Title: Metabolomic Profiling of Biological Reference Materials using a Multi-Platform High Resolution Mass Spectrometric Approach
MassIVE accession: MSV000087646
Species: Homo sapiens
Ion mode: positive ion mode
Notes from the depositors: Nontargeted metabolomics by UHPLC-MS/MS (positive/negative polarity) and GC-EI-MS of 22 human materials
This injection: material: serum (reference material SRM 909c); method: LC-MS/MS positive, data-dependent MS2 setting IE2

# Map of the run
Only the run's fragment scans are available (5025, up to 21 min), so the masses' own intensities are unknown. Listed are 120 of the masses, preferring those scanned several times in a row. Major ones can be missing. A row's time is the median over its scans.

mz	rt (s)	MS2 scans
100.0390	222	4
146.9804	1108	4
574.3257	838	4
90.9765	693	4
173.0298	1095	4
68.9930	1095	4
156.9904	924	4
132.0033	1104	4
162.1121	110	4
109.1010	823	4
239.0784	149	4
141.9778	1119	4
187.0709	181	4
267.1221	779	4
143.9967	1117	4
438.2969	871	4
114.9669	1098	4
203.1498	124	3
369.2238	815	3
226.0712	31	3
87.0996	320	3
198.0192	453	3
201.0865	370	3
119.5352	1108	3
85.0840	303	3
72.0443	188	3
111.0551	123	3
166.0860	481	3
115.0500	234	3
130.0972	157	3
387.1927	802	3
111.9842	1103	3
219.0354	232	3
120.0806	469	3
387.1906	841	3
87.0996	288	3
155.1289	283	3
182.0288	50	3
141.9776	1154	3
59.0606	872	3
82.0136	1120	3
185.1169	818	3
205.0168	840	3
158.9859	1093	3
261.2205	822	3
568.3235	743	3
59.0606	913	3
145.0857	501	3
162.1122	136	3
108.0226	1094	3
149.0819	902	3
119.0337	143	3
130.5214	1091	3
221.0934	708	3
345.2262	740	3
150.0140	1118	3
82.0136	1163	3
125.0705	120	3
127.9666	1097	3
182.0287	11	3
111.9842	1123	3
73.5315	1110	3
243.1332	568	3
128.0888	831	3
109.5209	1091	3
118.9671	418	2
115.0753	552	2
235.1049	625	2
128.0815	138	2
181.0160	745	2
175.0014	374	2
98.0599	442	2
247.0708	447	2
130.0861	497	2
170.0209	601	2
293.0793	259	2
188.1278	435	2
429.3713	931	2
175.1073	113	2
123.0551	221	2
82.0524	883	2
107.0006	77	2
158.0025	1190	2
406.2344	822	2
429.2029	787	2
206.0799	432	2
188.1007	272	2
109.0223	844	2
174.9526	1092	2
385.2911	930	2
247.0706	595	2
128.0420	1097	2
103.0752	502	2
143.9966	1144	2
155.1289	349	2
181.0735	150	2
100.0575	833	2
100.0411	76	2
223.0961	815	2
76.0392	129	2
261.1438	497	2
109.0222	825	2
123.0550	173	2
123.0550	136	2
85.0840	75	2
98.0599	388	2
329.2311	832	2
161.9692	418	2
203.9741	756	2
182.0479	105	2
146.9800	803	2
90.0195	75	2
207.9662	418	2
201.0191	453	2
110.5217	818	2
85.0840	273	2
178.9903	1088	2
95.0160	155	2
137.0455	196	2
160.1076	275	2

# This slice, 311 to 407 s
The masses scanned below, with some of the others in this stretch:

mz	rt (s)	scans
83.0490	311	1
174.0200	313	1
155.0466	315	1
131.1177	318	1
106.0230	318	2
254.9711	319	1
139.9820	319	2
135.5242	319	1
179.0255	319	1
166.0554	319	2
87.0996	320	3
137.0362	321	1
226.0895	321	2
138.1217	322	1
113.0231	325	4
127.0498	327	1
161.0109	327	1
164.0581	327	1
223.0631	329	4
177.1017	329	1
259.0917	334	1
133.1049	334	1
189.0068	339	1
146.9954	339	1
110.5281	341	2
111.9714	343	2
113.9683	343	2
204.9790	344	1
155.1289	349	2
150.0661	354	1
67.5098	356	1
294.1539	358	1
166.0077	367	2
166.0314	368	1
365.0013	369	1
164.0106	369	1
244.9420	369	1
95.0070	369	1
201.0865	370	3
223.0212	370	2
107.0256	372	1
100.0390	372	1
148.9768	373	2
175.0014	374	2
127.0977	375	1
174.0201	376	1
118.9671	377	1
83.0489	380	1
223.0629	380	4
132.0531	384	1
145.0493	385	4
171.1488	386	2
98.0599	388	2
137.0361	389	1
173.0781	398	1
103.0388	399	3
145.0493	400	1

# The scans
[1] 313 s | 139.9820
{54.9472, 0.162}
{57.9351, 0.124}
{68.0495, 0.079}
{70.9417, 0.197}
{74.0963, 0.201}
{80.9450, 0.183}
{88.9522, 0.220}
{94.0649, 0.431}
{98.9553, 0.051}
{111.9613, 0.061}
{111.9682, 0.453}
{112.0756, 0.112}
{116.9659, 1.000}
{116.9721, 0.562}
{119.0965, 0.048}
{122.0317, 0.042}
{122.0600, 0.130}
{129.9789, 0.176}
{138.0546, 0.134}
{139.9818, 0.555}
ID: Likely inorganic or metal-containing ion.

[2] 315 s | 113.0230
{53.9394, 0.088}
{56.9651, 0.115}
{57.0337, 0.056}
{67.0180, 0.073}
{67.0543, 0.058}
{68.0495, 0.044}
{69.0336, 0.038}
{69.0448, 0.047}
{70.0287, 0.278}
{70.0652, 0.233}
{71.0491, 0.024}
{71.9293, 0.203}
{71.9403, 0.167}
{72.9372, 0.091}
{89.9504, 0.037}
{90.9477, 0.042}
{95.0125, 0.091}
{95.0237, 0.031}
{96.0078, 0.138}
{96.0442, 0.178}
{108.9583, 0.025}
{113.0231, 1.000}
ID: Losses from the precursor: H2O to 95.0125, CO2 to 69.0336, CH2O2 to 67.0180. Small ions: 95.0125 C5H3O2+, 69.0336 C4H5O+, 67.0180 C4H3O+, 57.0337 C3H5O+.

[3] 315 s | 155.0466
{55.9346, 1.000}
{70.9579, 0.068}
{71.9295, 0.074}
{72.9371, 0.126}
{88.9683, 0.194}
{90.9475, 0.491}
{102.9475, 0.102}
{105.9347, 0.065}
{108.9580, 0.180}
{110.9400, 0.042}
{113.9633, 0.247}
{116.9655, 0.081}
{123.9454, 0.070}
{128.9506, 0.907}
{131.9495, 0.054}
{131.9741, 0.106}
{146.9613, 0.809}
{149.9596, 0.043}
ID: Likely inorganic or metal-containing ion.

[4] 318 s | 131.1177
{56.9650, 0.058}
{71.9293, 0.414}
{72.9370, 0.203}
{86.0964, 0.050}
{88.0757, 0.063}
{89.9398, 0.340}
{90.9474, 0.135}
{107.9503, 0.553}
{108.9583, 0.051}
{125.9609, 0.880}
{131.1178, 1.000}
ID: Composition C6H15N2O+; not identified further. Some main peaks are unassigned, so the spectrum may be mixed.

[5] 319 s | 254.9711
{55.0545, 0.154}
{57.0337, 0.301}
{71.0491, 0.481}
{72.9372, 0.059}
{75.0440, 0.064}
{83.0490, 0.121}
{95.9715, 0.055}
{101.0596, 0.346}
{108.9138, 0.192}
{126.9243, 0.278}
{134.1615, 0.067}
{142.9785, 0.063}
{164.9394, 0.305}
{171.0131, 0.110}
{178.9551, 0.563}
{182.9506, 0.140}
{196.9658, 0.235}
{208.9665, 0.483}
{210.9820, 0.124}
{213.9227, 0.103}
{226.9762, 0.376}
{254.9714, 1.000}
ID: Probably not a sample metabolite as such: iron adduct ion, FeC6H12O5Cl+.

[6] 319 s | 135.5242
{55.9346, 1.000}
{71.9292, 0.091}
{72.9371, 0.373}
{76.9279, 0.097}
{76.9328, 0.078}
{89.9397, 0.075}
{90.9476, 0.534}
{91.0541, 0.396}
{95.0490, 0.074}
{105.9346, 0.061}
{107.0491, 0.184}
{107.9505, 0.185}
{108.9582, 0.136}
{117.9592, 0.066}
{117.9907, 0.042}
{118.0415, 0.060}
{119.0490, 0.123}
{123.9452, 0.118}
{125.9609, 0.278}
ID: Likely inorganic or metal-containing ion.

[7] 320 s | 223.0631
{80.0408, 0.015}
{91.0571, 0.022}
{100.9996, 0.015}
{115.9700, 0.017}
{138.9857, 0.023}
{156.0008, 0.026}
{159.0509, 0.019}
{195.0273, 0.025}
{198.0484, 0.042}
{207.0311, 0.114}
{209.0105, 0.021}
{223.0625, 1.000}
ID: Likely siloxane background ion.

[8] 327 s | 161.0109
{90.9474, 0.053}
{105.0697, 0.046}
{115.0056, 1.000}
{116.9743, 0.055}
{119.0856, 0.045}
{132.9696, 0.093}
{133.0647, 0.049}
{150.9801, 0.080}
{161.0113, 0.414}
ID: C5H6ClN2O2+; most likely C5H5ClN2O2 as [M+H]+. No structure assigned.
Peak assignments: 161.0113: C5H6ClN2O2+ precursor; 116.9743: C4H2ClO2+ (CH4N2 lost); 115.0056: C4H4ClN2+ (CH2O2 lost)
Chance of each structure for C5H5ClN2O2 [M+H]+: 2-(4-chloropyrazol-1-yl)acetic acid, O=C(O)Cn1cc(Cl)cn1, p=0.14; none of these, p=0.86

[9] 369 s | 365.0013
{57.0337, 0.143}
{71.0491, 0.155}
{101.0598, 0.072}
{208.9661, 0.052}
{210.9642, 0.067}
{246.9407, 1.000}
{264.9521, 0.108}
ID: Small ions: 101.0598 C5H9O2+, 71.0491 C4H7O+, 57.0337 C3H5O+.

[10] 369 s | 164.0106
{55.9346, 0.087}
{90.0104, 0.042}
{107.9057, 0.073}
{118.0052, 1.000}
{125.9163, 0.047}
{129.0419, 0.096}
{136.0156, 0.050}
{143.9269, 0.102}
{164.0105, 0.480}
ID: Ion formula probably C6H7KNO2+. This ion alone may not settle the call.
Peak assignments: 164.0105: C6H7KNO2+ precursor; 136.0156: C5H7KNO+ (CO lost); 118.0052: C5H5KN+ (CH2O2 lost)

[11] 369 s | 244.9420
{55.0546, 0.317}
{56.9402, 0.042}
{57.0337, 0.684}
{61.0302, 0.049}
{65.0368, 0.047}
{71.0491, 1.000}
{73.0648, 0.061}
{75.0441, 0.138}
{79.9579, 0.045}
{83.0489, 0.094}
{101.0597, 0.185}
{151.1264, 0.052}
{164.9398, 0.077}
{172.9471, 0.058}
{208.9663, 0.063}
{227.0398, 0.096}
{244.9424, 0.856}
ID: No confident match or formula.

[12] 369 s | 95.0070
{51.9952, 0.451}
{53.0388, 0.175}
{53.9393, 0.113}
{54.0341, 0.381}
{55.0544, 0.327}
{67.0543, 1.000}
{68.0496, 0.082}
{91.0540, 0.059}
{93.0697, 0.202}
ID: Not annotated.

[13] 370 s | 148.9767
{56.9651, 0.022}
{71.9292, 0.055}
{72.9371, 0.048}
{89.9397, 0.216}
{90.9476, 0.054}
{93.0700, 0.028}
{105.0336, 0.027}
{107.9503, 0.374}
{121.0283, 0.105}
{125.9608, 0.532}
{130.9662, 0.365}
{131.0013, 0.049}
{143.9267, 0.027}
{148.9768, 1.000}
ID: Likely inorganic or metal-containing ion.

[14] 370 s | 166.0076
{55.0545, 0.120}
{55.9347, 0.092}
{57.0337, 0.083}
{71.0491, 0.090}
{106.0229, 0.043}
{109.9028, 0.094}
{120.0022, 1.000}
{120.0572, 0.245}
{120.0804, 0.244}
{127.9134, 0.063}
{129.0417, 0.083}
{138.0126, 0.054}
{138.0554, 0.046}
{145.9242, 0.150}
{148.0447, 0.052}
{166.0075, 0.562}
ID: Losses from the precursor: CH2O2 to 120.0022.

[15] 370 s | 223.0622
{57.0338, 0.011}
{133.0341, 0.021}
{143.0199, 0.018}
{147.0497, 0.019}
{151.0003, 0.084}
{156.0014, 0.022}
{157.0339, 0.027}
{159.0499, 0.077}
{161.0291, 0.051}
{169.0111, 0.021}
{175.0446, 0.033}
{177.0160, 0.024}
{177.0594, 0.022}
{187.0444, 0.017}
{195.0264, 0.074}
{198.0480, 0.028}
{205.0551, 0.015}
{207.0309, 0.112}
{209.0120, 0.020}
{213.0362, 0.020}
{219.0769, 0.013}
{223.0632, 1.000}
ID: Likely metal adduct ion.

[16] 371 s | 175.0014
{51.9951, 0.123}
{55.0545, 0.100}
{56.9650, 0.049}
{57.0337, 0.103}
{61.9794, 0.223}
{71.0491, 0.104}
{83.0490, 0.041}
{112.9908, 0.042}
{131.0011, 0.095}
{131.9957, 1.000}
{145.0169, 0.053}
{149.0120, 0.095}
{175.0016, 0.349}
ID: Tentatively Hypoxanthine, Oc1ncnc2nc[nH]c12 (C5H4N4O, [M+K]+). This ion alone may not settle the call.
Peak assignments: 175.0016: C5H4KN4O+ precursor; 131.9957: C4H3KN3+ (HNCO lost); 51.9951: C3O+•

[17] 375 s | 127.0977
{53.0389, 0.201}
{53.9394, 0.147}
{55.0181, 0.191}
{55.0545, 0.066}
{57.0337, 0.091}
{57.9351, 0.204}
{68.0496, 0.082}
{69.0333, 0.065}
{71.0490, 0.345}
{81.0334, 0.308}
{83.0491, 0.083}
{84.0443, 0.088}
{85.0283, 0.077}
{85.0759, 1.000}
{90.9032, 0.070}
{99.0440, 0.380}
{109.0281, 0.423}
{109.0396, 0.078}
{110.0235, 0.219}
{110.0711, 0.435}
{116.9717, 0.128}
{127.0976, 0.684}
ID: C5H11N4+; most likely C5H10N4 as [M+H]+. No structure assigned.

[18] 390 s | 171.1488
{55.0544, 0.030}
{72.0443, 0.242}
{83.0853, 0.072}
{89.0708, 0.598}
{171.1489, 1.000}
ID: C9H19N2O+; most likely C9H18N2O as [M+H]+. No structure assigned.
Peak assignments: 171.1489: C9H19N2O+ precursor; 89.0708: C3H9N2O+ (C6H10 lost); 83.0853: C6H11+ (C3H8N2O lost); 72.0443: C3H6NO+ (C6H13N lost); 55.0544: C4H7+ (C5H12N2O lost)
Chance of each structure for C9H18N2O [M+H]+: 3-Cyclohexyl-1,1-dimethylurea, CN(C)C(=O)NC1CCCCC1, p=0.28; none of these, p=0.72

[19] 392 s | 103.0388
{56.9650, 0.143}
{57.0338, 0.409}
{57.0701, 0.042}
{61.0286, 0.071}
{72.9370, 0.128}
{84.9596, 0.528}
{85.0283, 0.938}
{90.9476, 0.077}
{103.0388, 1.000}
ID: C4H7O3+; most likely C4H6O3 as [M+H]+. No structure assigned.
Peak assignments: 103.0388: C4H7O3+ precursor; 85.0283: C4H5O2+ (H2O lost); 61.0286: C2H5O2+ (C2H2O lost); 57.0338: C3H5O+ (CH2O2 lost)
Chance of each structure for C4H6O3 [M+H]+: Acetoacetic acid, CC(=O)CC(=O)O, p=0.09; O=C1CC(O)CO1, p=0.06; 3,4-dihydroxybut-3-en-2-one, CC(=O)C(O)=CO, p=0.05; none of these, p=0.80

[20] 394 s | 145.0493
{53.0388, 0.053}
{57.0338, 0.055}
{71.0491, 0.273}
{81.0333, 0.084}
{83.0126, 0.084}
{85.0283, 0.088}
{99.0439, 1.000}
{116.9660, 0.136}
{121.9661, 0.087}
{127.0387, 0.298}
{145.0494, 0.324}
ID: Composition C6H9O4+; not identified further.
Peak assignments: 145.0494: C6H9O4+ precursor; 127.0387: C6H7O3+ (H2O lost); 99.0439: C5H7O2+ (CH2O2 lost); 85.0283: C4H5O2+ (C2H4O2 lost); 83.0126: C4H3O2+ (C2H6O2 lost); 81.0333: C5H5O+ (CH2O2 + H2O lost); 71.0491: C4H7O+ (C2H2O3 lost); 57.0338: C3H5O+ (C3H4O3 lost); 53.0388: C4H5+ (C2H4O4 lost)

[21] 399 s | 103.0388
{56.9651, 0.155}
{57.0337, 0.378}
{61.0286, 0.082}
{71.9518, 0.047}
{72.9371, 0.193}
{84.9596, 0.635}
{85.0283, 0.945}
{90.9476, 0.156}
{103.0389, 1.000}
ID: C4H7O3+; most likely C4H6O3 as [M+H]+. No structure assigned.
Peak assignments: 103.0389: C4H7O3+ precursor; 85.0283: C4H5O2+ (H2O lost); 61.0286: C2H5O2+ (C2H2O lost); 57.0337: C3H5O+ (CH2O2 lost)
Chance of each structure for C4H6O3 [M+H]+: Acetoacetic acid, CC(=O)CC(=O)O, p=0.09; O=C1CC(O)CO1, p=0.06; 3,4-dihydroxybut-3-en-2-one, CC(=O)C(O)=CO, p=0.05; none of these, p=0.80

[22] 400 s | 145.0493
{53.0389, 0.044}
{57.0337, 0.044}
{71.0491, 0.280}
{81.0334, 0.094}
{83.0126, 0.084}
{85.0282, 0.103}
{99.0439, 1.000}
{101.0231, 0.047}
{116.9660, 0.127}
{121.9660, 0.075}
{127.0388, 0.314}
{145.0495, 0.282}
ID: Composition C6H9O4+; not identified further.
Peak assignments: 145.0495: C6H9O4+ precursor; 127.0388: C6H7O3+ (H2O lost); 101.0231: C4H5O3+ (C2H4O lost); 99.0439: C5H7O2+ (CH2O2 lost); 85.0282: C4H5O2+ (C2H4O2 lost); 83.0126: C4H3O2+ (C2H6O2 lost); 81.0334: C5H5O+ (CH2O2 + H2O lost); 71.0491: C4H7O+ (C2H2O3 lost); 57.0337: C3H5O+ (C3H4O3 lost); 53.0389: C4H5+ (C2H4O4 lost)

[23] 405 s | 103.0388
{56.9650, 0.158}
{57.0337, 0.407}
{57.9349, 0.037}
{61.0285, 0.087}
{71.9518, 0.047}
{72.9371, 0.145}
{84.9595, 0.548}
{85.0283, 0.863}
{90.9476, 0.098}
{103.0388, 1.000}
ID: C4H7O3+; most likely C4H6O3 as [M+H]+. No structure assigned.
Peak assignments: 103.0388: C4H7O3+ precursor; 85.0283: C4H5O2+ (H2O lost); 61.0285: C2H5O2+ (C2H2O lost); 57.0337: C3H5O+ (CH2O2 lost)
Chance of each structure for C4H6O3 [M+H]+: Acetoacetic acid, CC(=O)CC(=O)O, p=0.09; O=C1CC(O)CO1, p=0.06; 3,4-dihydroxybut-3-en-2-one, CC(=O)C(O)=CO, p=0.05; none of these, p=0.80

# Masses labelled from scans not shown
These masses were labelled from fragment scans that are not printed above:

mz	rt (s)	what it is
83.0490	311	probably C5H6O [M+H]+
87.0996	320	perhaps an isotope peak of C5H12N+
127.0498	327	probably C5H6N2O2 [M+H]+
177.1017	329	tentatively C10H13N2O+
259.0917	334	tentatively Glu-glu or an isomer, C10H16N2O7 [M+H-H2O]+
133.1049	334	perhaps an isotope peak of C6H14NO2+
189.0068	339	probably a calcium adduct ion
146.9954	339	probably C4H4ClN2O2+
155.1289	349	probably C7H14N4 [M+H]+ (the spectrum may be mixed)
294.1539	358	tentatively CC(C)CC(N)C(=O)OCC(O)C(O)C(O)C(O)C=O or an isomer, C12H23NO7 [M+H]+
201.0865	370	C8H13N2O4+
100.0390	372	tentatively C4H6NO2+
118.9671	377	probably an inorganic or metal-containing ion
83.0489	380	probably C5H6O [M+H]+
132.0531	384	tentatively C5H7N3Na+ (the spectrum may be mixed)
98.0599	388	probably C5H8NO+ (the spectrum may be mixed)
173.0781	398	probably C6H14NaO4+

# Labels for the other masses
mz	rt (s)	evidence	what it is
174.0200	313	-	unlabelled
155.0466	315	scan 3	probably an inorganic or metal-containing ion
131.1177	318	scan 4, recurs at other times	probably C6H15N2O+ (the spectrum may be mixed) (perhaps background, or a peak's tail)
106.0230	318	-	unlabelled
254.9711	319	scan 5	probably an iron adduct ion
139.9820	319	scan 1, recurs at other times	probably an inorganic or metal-containing ion (perhaps background, or a peak's tail)
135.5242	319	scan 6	probably an inorganic or metal-containing ion
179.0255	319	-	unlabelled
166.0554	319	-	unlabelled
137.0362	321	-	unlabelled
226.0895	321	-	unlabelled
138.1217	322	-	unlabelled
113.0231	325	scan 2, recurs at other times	unlabelled (perhaps background, or a peak's tail)
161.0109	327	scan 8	probably C5H5ClN2O2 [M+H]+
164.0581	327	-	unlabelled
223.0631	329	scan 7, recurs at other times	probably a siloxane background ion (perhaps background, or a peak's tail)
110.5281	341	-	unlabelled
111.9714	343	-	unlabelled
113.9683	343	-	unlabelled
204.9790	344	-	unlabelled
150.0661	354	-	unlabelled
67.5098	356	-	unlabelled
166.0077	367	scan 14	unlabelled
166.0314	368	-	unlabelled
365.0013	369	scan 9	unlabelled
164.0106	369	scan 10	tentatively C6H7KNO2+
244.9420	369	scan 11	unlabelled
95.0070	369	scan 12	unlabelled
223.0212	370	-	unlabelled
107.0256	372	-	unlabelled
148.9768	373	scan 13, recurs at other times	probably an inorganic or metal-containing ion (perhaps background, or a peak's tail)
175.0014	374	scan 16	tentatively Hypoxanthine, C5H4N4O [M+K]+
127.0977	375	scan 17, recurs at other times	probably C5H10N4 [M+H]+ (perhaps background, or a peak's tail)
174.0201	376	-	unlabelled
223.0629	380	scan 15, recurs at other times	probably a metal adduct ion (perhaps background, or a peak's tail)
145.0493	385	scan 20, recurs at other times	C6H9O4+ (perhaps background, or a peak's tail)
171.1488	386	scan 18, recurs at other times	probably C9H18N2O [M+H]+ (perhaps background, or a peak's tail)
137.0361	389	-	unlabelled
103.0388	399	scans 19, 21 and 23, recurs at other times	probably C4H6O3 [M+H]+ (perhaps background, or a peak's tail)
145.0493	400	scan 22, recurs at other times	C6H9O4+ (perhaps background, or a peak's tail)